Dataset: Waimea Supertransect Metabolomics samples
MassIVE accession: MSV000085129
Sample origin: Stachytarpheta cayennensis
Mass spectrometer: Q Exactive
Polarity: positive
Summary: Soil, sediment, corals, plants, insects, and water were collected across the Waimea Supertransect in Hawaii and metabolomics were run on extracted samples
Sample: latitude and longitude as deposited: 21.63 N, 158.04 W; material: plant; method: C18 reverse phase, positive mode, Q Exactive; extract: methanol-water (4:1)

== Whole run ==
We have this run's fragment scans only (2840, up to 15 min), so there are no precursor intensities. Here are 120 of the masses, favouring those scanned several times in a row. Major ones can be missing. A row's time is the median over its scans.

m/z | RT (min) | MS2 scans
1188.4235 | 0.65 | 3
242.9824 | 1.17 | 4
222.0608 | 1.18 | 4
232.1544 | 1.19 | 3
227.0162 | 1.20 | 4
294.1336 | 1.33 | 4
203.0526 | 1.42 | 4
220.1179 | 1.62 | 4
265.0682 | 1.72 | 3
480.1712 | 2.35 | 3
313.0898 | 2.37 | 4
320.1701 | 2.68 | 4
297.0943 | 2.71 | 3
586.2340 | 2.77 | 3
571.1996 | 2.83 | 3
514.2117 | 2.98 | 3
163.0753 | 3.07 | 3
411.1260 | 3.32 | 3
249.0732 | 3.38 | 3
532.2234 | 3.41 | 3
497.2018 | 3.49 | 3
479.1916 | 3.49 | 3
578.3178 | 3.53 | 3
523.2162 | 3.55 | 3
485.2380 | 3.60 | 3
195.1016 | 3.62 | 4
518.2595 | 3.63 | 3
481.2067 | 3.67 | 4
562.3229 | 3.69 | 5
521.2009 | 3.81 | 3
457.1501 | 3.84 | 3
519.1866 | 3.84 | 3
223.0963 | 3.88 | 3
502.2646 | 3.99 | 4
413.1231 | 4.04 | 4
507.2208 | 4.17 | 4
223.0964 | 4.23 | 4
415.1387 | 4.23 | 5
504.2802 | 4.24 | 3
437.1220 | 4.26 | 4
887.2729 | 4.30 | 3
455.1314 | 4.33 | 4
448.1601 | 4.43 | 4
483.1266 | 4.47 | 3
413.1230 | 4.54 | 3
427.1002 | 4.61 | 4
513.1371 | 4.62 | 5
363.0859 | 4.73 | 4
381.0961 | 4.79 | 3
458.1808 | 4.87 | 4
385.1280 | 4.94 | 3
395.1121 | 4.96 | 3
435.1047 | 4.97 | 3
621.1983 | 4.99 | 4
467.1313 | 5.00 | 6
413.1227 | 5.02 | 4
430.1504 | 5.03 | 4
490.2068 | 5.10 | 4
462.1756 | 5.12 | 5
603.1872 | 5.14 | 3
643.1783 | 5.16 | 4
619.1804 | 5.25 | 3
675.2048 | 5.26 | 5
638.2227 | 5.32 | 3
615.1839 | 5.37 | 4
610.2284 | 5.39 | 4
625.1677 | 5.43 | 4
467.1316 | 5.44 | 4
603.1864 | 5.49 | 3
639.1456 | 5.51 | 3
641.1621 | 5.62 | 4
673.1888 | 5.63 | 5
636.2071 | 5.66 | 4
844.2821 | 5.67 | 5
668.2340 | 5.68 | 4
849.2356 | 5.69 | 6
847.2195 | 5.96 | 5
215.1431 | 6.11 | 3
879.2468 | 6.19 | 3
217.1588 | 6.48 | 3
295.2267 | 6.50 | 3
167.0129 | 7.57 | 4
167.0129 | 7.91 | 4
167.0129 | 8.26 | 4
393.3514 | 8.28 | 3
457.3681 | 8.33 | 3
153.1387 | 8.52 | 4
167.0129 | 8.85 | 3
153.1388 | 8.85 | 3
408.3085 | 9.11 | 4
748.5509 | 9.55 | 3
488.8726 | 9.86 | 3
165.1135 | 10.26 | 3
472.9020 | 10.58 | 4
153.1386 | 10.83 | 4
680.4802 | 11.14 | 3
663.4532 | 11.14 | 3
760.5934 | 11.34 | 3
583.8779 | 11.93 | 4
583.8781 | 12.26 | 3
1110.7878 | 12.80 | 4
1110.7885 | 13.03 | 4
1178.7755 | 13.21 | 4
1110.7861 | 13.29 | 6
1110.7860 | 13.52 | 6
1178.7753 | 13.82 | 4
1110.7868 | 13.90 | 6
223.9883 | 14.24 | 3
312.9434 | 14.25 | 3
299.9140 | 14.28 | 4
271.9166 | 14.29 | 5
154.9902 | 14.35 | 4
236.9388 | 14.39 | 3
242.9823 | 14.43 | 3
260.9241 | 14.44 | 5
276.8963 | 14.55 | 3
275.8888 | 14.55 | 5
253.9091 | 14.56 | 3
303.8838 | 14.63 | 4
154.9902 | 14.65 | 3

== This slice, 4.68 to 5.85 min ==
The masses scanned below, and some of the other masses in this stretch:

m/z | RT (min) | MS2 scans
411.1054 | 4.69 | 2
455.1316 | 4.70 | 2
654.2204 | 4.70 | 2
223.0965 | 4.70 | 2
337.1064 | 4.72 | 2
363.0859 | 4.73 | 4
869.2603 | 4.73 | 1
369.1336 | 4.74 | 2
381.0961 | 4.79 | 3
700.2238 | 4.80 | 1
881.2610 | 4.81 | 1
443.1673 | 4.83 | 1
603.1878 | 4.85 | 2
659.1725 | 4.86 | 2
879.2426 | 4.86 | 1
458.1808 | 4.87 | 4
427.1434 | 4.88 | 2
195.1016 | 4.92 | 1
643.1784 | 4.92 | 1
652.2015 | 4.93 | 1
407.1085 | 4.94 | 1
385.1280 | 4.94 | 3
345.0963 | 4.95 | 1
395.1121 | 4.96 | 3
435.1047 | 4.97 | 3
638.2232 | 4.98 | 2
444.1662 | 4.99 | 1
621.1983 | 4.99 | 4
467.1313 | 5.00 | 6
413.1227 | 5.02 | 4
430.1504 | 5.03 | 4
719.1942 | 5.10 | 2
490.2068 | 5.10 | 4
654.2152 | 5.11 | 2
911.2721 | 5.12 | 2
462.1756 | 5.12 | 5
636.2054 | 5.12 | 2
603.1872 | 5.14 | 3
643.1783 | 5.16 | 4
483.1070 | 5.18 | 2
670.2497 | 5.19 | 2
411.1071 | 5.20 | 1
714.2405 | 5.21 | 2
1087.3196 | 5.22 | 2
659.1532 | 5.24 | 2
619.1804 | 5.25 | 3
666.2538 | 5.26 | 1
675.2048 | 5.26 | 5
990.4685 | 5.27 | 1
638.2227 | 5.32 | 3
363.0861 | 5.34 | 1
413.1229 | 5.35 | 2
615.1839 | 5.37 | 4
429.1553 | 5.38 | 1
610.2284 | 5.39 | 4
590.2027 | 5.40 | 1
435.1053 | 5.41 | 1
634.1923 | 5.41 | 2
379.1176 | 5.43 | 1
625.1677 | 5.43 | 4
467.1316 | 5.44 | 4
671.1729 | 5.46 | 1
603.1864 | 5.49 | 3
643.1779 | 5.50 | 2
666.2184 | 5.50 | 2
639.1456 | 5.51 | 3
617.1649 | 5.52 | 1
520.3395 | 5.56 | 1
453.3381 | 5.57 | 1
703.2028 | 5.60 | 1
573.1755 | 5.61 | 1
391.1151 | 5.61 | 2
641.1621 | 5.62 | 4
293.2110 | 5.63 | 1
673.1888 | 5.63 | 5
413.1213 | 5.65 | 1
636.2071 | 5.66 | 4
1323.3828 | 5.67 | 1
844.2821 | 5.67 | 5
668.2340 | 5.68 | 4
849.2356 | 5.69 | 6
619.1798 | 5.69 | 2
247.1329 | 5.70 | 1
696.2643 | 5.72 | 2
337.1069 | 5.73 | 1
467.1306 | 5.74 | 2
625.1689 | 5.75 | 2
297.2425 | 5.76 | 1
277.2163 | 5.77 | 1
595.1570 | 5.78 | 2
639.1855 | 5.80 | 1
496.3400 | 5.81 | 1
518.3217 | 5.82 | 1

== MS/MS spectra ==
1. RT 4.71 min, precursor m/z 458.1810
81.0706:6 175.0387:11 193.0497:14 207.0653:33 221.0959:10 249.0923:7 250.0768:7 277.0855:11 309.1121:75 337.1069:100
Low-mass fragments fit 81.0706 C6H9+. No confident formula. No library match.

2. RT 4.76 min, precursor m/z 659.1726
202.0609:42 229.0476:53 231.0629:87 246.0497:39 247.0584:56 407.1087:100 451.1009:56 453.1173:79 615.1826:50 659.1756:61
Ion C33H32NaO13+, likely [M+Na]+ of C33H32O13; structure open.
Peaks:
- 659.1756 = C33H32NaO13+ (precursor)
- 451.1009 = C22H20NaO9+
- 247.0584 = C11H12NaO5+
- 246.0497 = C11H11NaO5+•
- 231.0629 = C11H12NaO4+
- 229.0476 = C11H10NaO4+
- 202.0609 = C10H11NaO3+•

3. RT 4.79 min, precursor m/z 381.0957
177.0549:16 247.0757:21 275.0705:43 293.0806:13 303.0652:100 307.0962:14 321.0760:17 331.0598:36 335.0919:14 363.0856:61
Best ion formula, uncertain: C21H17O7+.
Peaks:
- 335.0919 = C20H15O5+ loss of CH2O2
- 331.0598 = C20H11O5+
- 321.0760 = C19H13O5+ loss of C2H4O2
- 307.0962 = C19H15O4+ loss of C2H2O3
- 303.0652 = C19H11O4+ loss of C2H6O3
- 293.0806 = C18H13O4+ loss of C3H4O3
- 275.0705 = C18H11O3+
- 247.0757 = C17H11O2+
- 177.0549 = C10H9O3+

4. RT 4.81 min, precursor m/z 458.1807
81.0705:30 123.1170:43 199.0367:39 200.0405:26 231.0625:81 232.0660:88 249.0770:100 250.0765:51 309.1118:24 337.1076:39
Best ion formula, uncertain: C24H28NO8+. A better scan would help confirm this.
Peaks:
- 337.1076 = C20H17O5+
- 309.1118 = C19H17O4+
- 249.0770 = C13H13O5+
- 200.0405 = C4H10NO8+
- 123.1170 = C9H15+
- 81.0705 = C6H9+

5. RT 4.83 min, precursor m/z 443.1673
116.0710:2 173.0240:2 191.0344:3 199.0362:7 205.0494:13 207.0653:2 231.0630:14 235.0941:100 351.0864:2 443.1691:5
Best ion formula, uncertain: C22H28NaO8+. Another ion of the same compound would help confirm this.
Peaks:
- 443.1691 = C22H28NaO8+ (precursor)
- 235.0941 = C11H16NaO4+
- 231.0630 = C11H12NaO4+
- 205.0494 = C11H9O4+
- 199.0362 = C10H8NaO3+

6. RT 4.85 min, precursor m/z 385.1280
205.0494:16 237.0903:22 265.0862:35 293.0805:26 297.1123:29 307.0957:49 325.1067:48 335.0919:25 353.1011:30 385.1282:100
Ion formula C21H21O7+; adduct and structure open.
Peaks:
- 385.1282 = C21H21O7+ (precursor)
- 335.0919 = C20H15O5+
- 325.1067 = C19H17O5+ loss of C2H4O2
- 297.1123 = C18H17O4+ loss of C3H4O3
- 293.0805 = C18H13O4+ loss of C3H8O3
- 265.0862 = C17H13O3+
- 205.0494 = C11H9O4+

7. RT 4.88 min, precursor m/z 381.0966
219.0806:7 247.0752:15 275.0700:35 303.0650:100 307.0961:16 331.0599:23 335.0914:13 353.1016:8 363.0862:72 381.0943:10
Best ion formula, uncertain: C21H17O7+.
Peaks:
- 381.0943 = C21H17O7+ (precursor)
- 363.0862 = C21H15O6+ loss of H2O
- 353.1016 = C20H17O6+ loss of CO
- 335.0914 = C20H15O5+ loss of CH2O2
- 331.0599 = C20H11O5+
- 307.0961 = C19H15O4+ loss of C2H2O3
- 303.0650 = C19H11O4+ loss of C2H6O3
- 275.0700 = C18H11O3+
- 247.0752 = C17H11O2+
- 219.0806 = C16H11O+

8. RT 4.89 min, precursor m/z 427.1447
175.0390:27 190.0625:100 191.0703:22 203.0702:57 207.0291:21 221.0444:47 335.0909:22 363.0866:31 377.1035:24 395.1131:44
Reads as calcium adduct ion (CaC17H29N3O5S+).

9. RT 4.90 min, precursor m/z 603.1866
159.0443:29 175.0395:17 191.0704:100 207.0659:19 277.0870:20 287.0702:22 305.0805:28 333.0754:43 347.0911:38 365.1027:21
Candidate ion formulas, none certain: C33H31O11+ 0.74. Top candidate: [M+H]+ of C33H30O11. Assuming C33H31O11+: assigned ions: 365.1027 C21H17O6+, 347.0911 C21H15O5+, 333.0754 C20H13O5+, 305.0805 C19H13O4+, 287.0702 C19H11O3+, 277.0870 C18H13O3+, 207.0659 C11H11O4+, 191.0704 C11H11O3+, 175.0395 C10H7O3+, 159.0443 C10H7O2+. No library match.

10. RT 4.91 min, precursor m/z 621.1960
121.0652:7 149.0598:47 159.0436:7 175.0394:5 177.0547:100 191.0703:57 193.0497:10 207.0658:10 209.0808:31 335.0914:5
Ion C33H33O12+, likely [M+H]+ of C33H32O12; structure open. Another ion of the same compound would help confirm this.
Peaks:
- 335.0914 = C20H15O5+
- 209.0808 = C11H13O4+
- 207.0658 = C11H11O4+
- 193.0497 = C10H9O4+
- 191.0703 = C11H11O3+
- 177.0547 = C10H9O3+
- 175.0394 = C10H7O3+
- 159.0436 = C10H7O2+
- 149.0598 = C9H9O2+
- 121.0652 = C8H9O+

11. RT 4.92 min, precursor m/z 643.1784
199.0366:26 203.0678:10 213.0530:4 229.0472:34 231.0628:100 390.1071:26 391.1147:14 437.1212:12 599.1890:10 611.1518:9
Appears at about the same time as scan 10, and together they fit one molecule, C33H32O12, as [M+H]+ there and [M+Na]+ here. The ion is then C33H32NaO12+.
Peaks:
- 611.1518 = C32H28NaO11+ loss of CH4O
- 599.1890 = C32H32NaO10+ loss of CO2
- 437.1212 = C22H22NaO8+
- 391.1147 = C21H20NaO6+
- 390.1071 = C21H19NaO6+•
- 231.0628 = C11H12NaO4+
- 229.0472 = C11H10NaO4+
- 213.0530 = C11H10NaO3+
- 203.0678 = C10H12NaO3+
- 199.0366 = C10H8NaO3+

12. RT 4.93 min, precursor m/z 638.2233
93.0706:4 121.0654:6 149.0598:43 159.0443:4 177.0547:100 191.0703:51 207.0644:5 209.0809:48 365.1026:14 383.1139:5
Appears at about the same time as scan 10, and the two masses fit one molecule, C33H32O12, as [M+H]+ there and [M+NH4]+ here. That would make the ion C33H36NO12+.
Peaks:
- 383.1139 = C21H19O7+
- 365.1026 = C21H17O6+
- 209.0809 = C11H13O4+
- 191.0703 = C11H11O3+
- 177.0547 = C10H9O3+
- 149.0598 = C9H9O2+
- 121.0654 = C8H9O+

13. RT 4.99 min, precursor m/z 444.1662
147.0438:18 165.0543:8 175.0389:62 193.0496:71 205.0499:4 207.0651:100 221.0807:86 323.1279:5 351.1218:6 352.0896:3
Best ion formula, uncertain: C23H26NO8+. Another ion of the same compound would help confirm this.
Peaks:
- 323.1279 = C20H19O4+
- 221.0807 = C12H13O4+
- 207.0651 = C11H11O4+
- 205.0499 = C11H9O4+
- 193.0496 = C10H9O4+
- 175.0389 = C10H7O3+
- 165.0543 = C9H9O3+
- 147.0438 = C9H7O2+

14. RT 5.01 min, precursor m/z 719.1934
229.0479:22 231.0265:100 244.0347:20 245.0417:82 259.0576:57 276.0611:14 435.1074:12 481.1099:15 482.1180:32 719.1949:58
Best ion formula, uncertain: C35H36NaO15+. Another ion of the same compound would help confirm this.
Peaks:
- 719.1949 = C35H36NaO15+ (precursor)
- 482.1180 = C23H23NaO10+•
- 481.1099 = C23H22NaO10+
- 276.0611 = C12H13NaO6+•
- 259.0576 = C12H12NaO5+
- 245.0417 = C11H10NaO5+
- 244.0347 = C11H9NaO5+•
- 231.0265 = C10H8NaO5+
- 229.0479 = C11H10NaO4+

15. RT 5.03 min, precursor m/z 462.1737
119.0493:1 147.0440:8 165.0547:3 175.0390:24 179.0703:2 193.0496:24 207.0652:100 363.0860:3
Ion C23H28NO9+, likely [M+NH4]+ of C23H24O9; structure open.
Peaks:
- 207.0652 = C11H11O4+
- 193.0496 = C10H9O4+
- 175.0390 = C10H7O3+
- 147.0440 = C9H7O2+

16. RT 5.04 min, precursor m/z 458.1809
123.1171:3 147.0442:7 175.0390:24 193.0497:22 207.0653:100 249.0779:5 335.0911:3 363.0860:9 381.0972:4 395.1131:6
Ion C24H28NO8+, likely [M+NH4]+ of C24H24O8; structure open. A better scan would help confirm this.
Peaks:
- 395.1131 = C22H19O7+
- 381.0972 = C21H17O7+
- 363.0860 = C21H15O6+
- 207.0653 = C11H11O4+
- 193.0497 = C10H9O4+
- 175.0390 = C10H7O3+
- 147.0442 = C9H7O2+

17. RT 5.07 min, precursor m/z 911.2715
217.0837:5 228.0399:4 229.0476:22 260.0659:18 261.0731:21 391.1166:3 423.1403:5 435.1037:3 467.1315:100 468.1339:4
Elutes with scan 15, and the two masses fit one molecule, C23H24O9, as [M+NH4]+ there and [2M+Na]+ here. That would make the ion C46H48NaO18+.
Peaks:
- 467.1315 = C23H24NaO9+
- 423.1403 = C31H19O2+
- 261.0731 = C12H14NaO5+
- 260.0659 = C12H13NaO5+•
- 229.0476 = C11H10NaO4+
- 217.0837 = C11H14NaO3+

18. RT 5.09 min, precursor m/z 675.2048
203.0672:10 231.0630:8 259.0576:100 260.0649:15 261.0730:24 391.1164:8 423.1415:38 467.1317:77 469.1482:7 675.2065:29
Ion C34H36NaO13+, likely [M+Na]+ of C34H36O13; structure open.
Peaks:
- 675.2065 = C34H36NaO13+ (precursor)
- 469.1482 = C23H26NaO9+
- 467.1317 = C23H24NaO9+
- 423.1415 = C22H24NaO7+
- 391.1164 = C21H20NaO6+
- 261.0730 = C12H14NaO5+
- 259.0576 = C12H12NaO5+
- 231.0630 = C11H12NaO4+

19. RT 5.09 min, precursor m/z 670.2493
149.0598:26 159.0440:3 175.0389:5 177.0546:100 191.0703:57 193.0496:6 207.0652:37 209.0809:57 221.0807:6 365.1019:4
Elutes with scan 18, and the two masses fit one molecule, C34H36O13, as [M+Na]+ there and [M+NH4]+ here. The ion is then C34H40NO13+.
Peaks:
- 365.1019 = C21H17O6+
- 221.0807 = C12H13O4+
- 209.0809 = C11H13O4+
- 207.0652 = C11H11O4+
- 193.0496 = C10H9O4+
- 191.0703 = C11H11O3+
- 177.0546 = C10H9O3+
- 175.0389 = C10H7O3+
- 149.0598 = C9H9O2+

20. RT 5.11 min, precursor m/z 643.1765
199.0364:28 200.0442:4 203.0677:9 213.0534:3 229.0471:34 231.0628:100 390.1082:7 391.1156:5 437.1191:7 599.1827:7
Ion C33H32NaO12+, likely [M+Na]+ of C33H32O12; structure open.
Peaks:
- 437.1191 = C31H17O3+
- 391.1156 = C21H20NaO6+
- 231.0628 = C11H12NaO4+
- 229.0471 = C11H10NaO4+
- 203.0677 = C10H12NaO3+
- 199.0364 = C10H8NaO3+

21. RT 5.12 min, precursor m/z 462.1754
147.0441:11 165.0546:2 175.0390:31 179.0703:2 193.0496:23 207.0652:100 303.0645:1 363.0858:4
Ion C23H28NO9+, likely [M+NH4]+ of C23H24O9; structure open.
Peaks:
- 207.0652 = C11H11O4+
- 193.0496 = C10H9O4+
- 175.0390 = C10H7O3+
- 147.0441 = C9H7O2+

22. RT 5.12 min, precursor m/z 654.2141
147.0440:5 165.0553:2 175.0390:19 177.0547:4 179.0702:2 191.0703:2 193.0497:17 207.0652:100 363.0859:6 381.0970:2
Candidate ion formulas, none certain: C31H37NNaO13+ 0.17. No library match.

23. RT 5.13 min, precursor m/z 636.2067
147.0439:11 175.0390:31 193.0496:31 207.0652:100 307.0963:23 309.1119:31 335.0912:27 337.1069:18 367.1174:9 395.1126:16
Best ion formula, uncertain: C33H34NO12+.
Peaks:
- 395.1126 = C22H19O7+
- 367.1174 = C21H19O6+
- 337.1069 = C20H17O5+
- 335.0912 = C20H15O5+
- 309.1119 = C19H17O4+
- 307.0963 = C19H15O4+
- 207.0652 = C11H11O4+
- 193.0496 = C10H9O4+
- 175.0390 = C10H7O3+
- 147.0439 = C9H7O2+

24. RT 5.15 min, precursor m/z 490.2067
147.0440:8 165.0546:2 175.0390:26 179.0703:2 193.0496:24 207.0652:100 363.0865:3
Best ion formula, uncertain: C25H32NO9+.
Peaks:
- 207.0652 = C11H11O4+
- 193.0496 = C10H9O4+
- 175.0390 = C10H7O3+
- 147.0440 = C9H7O2+

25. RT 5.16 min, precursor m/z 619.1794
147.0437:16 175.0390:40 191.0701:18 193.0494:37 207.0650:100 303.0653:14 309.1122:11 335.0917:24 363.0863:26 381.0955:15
Best ion formula, uncertain: C33H31O12+.
Peaks:
- 363.0863 = C21H15O6+
- 335.0917 = C20H15O5+
- 309.1122 = C19H17O4+
- 303.0653 = C19H11O4+
- 207.0650 = C11H11O4+
- 193.0494 = C10H9O4+
- 191.0701 = C11H11O3+
- 175.0390 = C10H7O3+
- 147.0437 = C9H7O2+

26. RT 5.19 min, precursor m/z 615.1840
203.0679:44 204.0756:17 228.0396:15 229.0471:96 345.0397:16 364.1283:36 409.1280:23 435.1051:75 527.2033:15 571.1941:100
Ion C32H32NaO11+, likely [M+Na]+ of C32H32O11; structure open.
Peaks:
- 571.1941 = C31H32NaO9+ loss of CO2
- 527.2033 = C30H32NaO7+ loss of C2O4
- 435.1051 = C22H20NaO8+
- 364.1283 = C20H21NaO5+•
- 229.0471 = C11H10NaO4+
- 228.0396 = C11H9NaO4+•
- 204.0756 = C10H13NaO3+•
- 203.0679 = C10H12NaO3+

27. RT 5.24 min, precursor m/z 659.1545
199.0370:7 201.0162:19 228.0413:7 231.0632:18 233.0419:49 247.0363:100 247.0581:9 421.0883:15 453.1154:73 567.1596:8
Best ion formula, uncertain: C33H32KO12+. Another ion of the same compound would help confirm this.
Peaks:
- 247.0581 = C8H16KO6+
- 247.0363 = C11H12KO4+
- 233.0419 = C7H14KO6+
- 231.0632 = C8H16KO5+
- 201.0162 = C6H10KO5+
- 199.0370 = C7H12KO4+

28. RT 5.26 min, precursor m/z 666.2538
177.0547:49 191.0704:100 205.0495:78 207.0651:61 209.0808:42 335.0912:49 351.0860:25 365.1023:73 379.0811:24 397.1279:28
Ion C35H40NO12+, likely [M+NH4]+ of C35H36O12; structure open.
Peaks:
- 397.1279 = C22H21O7+
- 379.0811 = C21H15O7+
- 365.1023 = C21H17O6+
- 351.0860 = C20H15O6+
- 335.0912 = C20H15O5+
- 209.0808 = C11H13O4+
- 207.0651 = C11H11O4+
- 205.0495 = C11H9O4+
- 191.0704 = C11H11O3+
- 177.0547 = C10H9O3+

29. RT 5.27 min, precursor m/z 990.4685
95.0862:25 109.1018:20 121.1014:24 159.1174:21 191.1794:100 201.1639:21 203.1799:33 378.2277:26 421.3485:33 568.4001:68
Low-mass fragments fit 159.1174 C12H15+, 121.1014 C9H13+, 109.1018 C8H13+, 95.0862 C7H11+. No confident formula. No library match.

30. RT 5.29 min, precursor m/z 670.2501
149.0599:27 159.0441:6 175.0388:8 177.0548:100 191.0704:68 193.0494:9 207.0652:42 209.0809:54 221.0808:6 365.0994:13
Elutes with scan 18, and the two masses fit one molecule, C34H36O13, as [M+Na]+ there and [M+NH4]+ here. The ion is then C34H40NO13+.
Peaks:
- 221.0808 = C12H13O4+
- 209.0809 = C11H13O4+
- 207.0652 = C11H11O4+
- 193.0494 = C10H9O4+
- 191.0704 = C11H11O3+
- 177.0548 = C10H9O3+
- 175.0388 = C10H7O3+
- 159.0441 = C10H7O2+
- 149.0599 = C9H9O2+

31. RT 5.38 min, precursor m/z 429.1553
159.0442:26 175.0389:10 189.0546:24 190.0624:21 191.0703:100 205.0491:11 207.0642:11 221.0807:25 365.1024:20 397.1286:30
Ion C23H25O8+, likely [M+H]+ of C23H24O8; structure open.
Candidates for C23H24O8 [M+H]+, with the chance of each:
- COC(=O)C=Cc1ccc(OCOc2ccc(C=CC(=O)OC)cc2OC)c(OC)c1: 0.18
- COC(=O)C=Cc1cc(OC)c2c(c1)C(C(=O)OC)C(c1ccc(OC)c(OC)c1)O2: 0.07
- something else: 0.75
Peaks:
- 397.1286 = C22H21O7+ loss of CH4O
- 365.1024 = C21H17O6+
- 221.0807 = C12H13O4+
- 205.0491 = C11H9O4+
- 191.0703 = C11H11O3+
- 190.0624 = C11H10O3+•
- 189.0546 = C11H9O3+
- 175.0389 = C10H7O3+
- 159.0442 = C10H7O2+

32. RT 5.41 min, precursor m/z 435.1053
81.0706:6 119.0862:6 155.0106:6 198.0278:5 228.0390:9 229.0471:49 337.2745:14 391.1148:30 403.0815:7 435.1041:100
Best ion formula, uncertain: C22H20NaO8+.
Peaks:
- 435.1041 = C22H20NaO8+ (precursor)
- 391.1148 = C21H20NaO6+ loss of CO2
- 229.0471 = C11H10NaO4+
- 228.0390 = C11H9NaO4+•
- 119.0862 = C9H11+
- 81.0706 = C6H9+

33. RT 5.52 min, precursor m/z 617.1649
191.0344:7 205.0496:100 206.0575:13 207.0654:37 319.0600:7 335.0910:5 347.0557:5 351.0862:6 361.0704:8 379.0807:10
Candidate ion formulas, none certain: C33H29O12+ 0.81. Top candidate: [M+H]+ of C33H28O12. Assuming C33H29O12+: assigned ions: 379.0807 C21H15O7+, 361.0704 C21H13O6+, 351.0862 C20H15O6+, 347.0557 C20H11O6+, 335.0910 C20H15O5+, 319.0600 C19H11O5+, 207.0654 C11H11O4+, 205.0496 C11H9O4+, 191.0344 C10H7O4+. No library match.

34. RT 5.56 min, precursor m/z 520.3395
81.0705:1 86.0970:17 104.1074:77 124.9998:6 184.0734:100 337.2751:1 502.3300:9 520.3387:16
Level 3: LPC 18:2 | C26H50NO7P | [M+H]+.
Peaks:
- 520.3387 = C26H51NO7P+ (precursor)
- 502.3300 = C26H49NO6P+ loss of H2O
- 184.0734 = C5H15NO4P+
- 124.9998 = C2H6O4P+
- 104.1074 = C5H14NO+
- 86.0970 = C5H12N+

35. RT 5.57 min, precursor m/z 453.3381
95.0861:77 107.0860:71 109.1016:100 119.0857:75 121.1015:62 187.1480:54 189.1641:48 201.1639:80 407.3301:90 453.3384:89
Best ion formula, uncertain: C30H45O3+. A better scan would help confirm this.
Peaks:
- 453.3384 = C30H45O3+ (precursor)
- 201.1639 = C15H21+
- 189.1641 = C14H21+
- 187.1480 = C14H19+
- 121.1015 = C9H13+
- 119.0857 = C9H11+
- 109.1016 = C8H13+
- 107.0860 = C8H11+
- 95.0861 = C7H11+

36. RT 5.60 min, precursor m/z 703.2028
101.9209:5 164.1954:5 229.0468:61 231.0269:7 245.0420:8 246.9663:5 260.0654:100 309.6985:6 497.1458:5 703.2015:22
Candidate ion formulas, none certain: C29H39N2O16S+ 0.12. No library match.

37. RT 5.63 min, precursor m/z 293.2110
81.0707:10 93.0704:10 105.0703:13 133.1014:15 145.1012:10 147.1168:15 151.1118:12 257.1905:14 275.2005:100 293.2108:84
Ion formula C18H29O3+; adduct and structure open.
Peaks:
- 293.2108 = C18H29O3+ (precursor)
- 275.2005 = C18H27O2+ loss of H2O
- 257.1905 = C18H25O+ loss of 2 H2O
- 151.1118 = C10H15O+
- 147.1168 = C11H15+
- 145.1012 = C11H13+
- 133.1014 = C10H13+
- 105.0703 = C8H9+
- 93.0704 = C7H9+
- 81.0707 = C6H9+

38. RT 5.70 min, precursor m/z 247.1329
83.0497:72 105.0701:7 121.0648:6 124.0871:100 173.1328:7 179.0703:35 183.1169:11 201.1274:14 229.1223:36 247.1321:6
Ion formula C15H19O3+; adduct and structure open.
Peaks:
- 247.1321 = C15H19O3+ (precursor)
- 229.1223 = C15H17O2+ loss of H2O
- 201.1274 = C14H17O+ loss of CH2O2
- 183.1169 = C14H15+ loss of CH2O2 + H2O
- 179.0703 = C10H11O3+ loss of C5H8
- 173.1328 = C13H17+ loss of C2H2O3
- 121.0648 = C8H9O+
- 105.0701 = C8H9+
- 83.0497 = C5H7O+

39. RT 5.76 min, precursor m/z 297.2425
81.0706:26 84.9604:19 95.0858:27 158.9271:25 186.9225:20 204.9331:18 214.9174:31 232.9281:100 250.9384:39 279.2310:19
Likely inorganic or metal-containing ion.

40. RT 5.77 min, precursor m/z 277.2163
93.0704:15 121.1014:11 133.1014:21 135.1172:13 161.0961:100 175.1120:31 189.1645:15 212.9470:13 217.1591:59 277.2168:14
Ion formula C18H29O2+; adduct and structure open. Class: Prenol lipids.
Peaks:
- 277.2168 = C18H29O2+ (precursor)
- 217.1591 = C15H21O+ loss of C3H8O
- 189.1645 = C14H21+ loss of C4H8O2
- 175.1120 = C12H15O+
- 161.0961 = C11H13O+
- 135.1172 = C10H15+
- 133.1014 = C10H13+
- 121.1014 = C9H13+
- 93.0704 = C7H9+

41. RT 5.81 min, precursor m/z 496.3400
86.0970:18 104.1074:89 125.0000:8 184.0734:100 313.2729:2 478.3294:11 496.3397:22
Level 3: LPC 16:0 | C24H50NO7P | [M+H]+.
Peaks:
- 496.3397 = C24H51NO7P+ (precursor)
- 478.3294 = C24H49NO6P+ loss of H2O
- 184.0734 = C5H15NO4P+
- 125.0000 = C2H6O4P+
- 104.1074 = C5H14NO+
- 86.0970 = C5H12N+

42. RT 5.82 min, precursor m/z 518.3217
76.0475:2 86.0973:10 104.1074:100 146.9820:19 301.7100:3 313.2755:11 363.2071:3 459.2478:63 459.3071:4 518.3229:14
Comes out with scan 41, and the two masses fit one molecule, C24H50NO7P, as [M+H]+ there and [M+Na]+ here. [M+Na]+ of LPC 16:0, C24H50NO7P; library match, given at the level the spectrum supports. Branching and the place of the chain on the backbone are not determined. Belongs to lysophosphatidylcholine.
Peaks:
- 518.3229 = C24H50NNaO7P+ (precursor)
- 459.2478 = C21H41NaO7P+ loss of C3H9N
- 313.2755 = C19H37O3+
- 146.9820 = C2H5NaO4P+
- 104.1074 = C5H14NO+
- 86.0973 = C5H12N+

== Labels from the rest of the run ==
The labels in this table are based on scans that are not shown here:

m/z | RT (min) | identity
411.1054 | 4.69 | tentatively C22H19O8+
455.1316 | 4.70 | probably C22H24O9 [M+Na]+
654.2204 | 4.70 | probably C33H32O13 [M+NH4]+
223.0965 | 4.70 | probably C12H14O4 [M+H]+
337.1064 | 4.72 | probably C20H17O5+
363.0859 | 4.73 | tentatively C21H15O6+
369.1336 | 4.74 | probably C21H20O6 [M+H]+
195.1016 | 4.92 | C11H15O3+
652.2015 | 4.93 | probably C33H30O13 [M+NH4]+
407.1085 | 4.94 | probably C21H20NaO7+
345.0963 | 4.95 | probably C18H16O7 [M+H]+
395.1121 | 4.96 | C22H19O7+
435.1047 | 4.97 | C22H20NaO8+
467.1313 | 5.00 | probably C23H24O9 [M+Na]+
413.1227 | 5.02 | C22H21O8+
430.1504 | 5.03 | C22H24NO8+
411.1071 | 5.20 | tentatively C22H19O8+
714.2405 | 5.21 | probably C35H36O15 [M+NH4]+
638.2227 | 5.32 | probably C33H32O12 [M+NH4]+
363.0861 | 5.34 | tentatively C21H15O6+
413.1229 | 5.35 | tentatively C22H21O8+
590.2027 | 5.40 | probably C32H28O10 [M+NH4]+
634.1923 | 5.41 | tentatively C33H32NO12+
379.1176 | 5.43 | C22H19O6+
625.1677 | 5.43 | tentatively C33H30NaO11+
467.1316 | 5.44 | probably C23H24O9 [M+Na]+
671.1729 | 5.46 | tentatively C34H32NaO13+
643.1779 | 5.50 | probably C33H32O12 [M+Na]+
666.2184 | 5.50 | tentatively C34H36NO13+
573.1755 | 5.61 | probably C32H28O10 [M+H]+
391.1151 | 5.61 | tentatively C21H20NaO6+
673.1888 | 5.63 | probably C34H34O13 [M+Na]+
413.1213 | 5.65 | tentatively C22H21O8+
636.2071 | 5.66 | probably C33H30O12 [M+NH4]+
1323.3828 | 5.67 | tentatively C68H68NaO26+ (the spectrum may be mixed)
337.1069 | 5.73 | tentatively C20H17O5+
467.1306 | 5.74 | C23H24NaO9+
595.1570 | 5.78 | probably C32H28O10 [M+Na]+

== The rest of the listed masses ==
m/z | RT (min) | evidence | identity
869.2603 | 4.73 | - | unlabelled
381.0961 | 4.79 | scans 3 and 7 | tentatively C21H17O7+
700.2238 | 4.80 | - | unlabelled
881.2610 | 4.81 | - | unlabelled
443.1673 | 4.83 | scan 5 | tentatively C22H28NaO8+
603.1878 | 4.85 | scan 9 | unlabelled
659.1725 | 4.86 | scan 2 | probably C33H32O13 [M+Na]+
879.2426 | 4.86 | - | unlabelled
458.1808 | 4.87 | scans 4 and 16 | probably C24H24O8 [M+NH4]+
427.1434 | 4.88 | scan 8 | probably a calcium adduct ion
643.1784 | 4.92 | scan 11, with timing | probably [M+Na]+ of the molecule that gives 621.1983 (C33H32O12)
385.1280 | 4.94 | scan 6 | C21H21O7+
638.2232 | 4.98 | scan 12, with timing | probably [M+NH4]+ of the molecule that gives 621.1983 (C33H32O12)
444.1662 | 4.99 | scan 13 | tentatively C23H26NO8+
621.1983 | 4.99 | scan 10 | probably C33H32O12 [M+H]+
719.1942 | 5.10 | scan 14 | tentatively C35H36NaO15+
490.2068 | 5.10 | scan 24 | tentatively C25H32NO9+
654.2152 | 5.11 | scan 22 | unlabelled
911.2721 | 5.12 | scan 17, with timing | probably [2M+Na]+ of the molecule that gives 462.1756 (C23H24O9)
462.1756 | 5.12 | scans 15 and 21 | probably C23H24O9 [M+NH4]+
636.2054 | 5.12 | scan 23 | tentatively C33H34NO12+
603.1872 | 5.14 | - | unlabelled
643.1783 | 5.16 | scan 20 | probably C33H32O12 [M+Na]+
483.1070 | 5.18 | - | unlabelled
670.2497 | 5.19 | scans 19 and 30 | probably C34H36O13 [M+NH4]+
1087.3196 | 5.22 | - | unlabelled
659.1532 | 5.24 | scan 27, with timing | probably [M+K]+ of the molecule that gives 638.2227 (C33H32O12)
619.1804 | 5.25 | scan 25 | tentatively C33H31O12+
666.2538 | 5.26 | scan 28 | probably C35H36O12 [M+NH4]+
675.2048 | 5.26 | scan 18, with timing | probably [M+Na]+ of the molecule that gives 670.2497 (C34H36O13)
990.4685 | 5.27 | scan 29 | unlabelled
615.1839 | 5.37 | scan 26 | probably C32H32O11 [M+Na]+
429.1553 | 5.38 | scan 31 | probably C23H24O8 [M+H]+
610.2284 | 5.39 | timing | probably [M+NH4]+ of the molecule that gives 615.1839 (C32H32O11)
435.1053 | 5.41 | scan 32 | tentatively C22H20NaO8+
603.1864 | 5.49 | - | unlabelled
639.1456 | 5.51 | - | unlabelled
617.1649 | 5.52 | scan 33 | unlabelled
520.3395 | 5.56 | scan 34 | LPC 18:2, C26H50NO7P [M+H]+
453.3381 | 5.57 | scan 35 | tentatively C30H45O3+
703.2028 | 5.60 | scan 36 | unlabelled
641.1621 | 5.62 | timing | probably [M+Na]+ of the molecule that gives 636.2071 (C33H30O12)
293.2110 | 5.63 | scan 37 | C18H29O3+
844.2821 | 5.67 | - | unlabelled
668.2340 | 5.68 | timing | probably [M+NH4]+ of the molecule that gives 673.1888 (C34H34O13)
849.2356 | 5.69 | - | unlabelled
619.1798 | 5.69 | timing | probably [M+H]+ of the molecule that gives 636.2071 (C33H30O12)
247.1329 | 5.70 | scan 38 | C15H19O3+
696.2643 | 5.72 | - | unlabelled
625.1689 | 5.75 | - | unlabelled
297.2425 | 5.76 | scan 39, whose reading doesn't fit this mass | unlabelled
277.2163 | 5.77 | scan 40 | C18H29O2+
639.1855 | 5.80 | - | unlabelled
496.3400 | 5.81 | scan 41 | LPC 16:0, C24H50NO7P [M+H]+
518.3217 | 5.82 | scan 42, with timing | probably [M+Na]+ of the molecule that gives 496.3400 (LPC 16:0)

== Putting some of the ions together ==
- At 4.99 min, 3 masses probably come from one molecule, C33H32O12: 621.1983 [M+H]+, 643.1784 [M+Na]+ and 638.2232 [M+NH4]+.
- At 5.12 min, 2 masses probably come from one molecule, C23H24O9: 462.1756 [M+NH4]+ and 911.2721 [2M+Na]+.
- At 5.19 min, 2 masses probably come from one molecule, C34H36O13: 670.2497 [M+NH4]+ and 675.2048 [M+Na]+.
- At 5.32 min, 2 masses probably come from one molecule, C33H32O12: 638.2227 [M+NH4]+ and 659.1532 [M+K]+.
- At 5.37 min, 2 masses probably come from one molecule, C32H32O11: 615.1839 [M+Na]+ and 610.2284 [M+NH4]+.
- At 5.63 min, 2 masses probably come from one molecule, C34H34O13: 673.1888 [M+Na]+ and 668.2340 [M+NH4]+.
- At 5.66 min, 3 masses probably come from one molecule, C33H30O12: 636.2071 [M+NH4]+, 619.1798 [M+H]+ and 641.1621 [M+Na]+.
- At 5.81 min, 2 masses probably come from one molecule, LPC 16:0 (C24H50NO7P): 496.3400 [M+H]+ and 518.3217 [M+Na]+.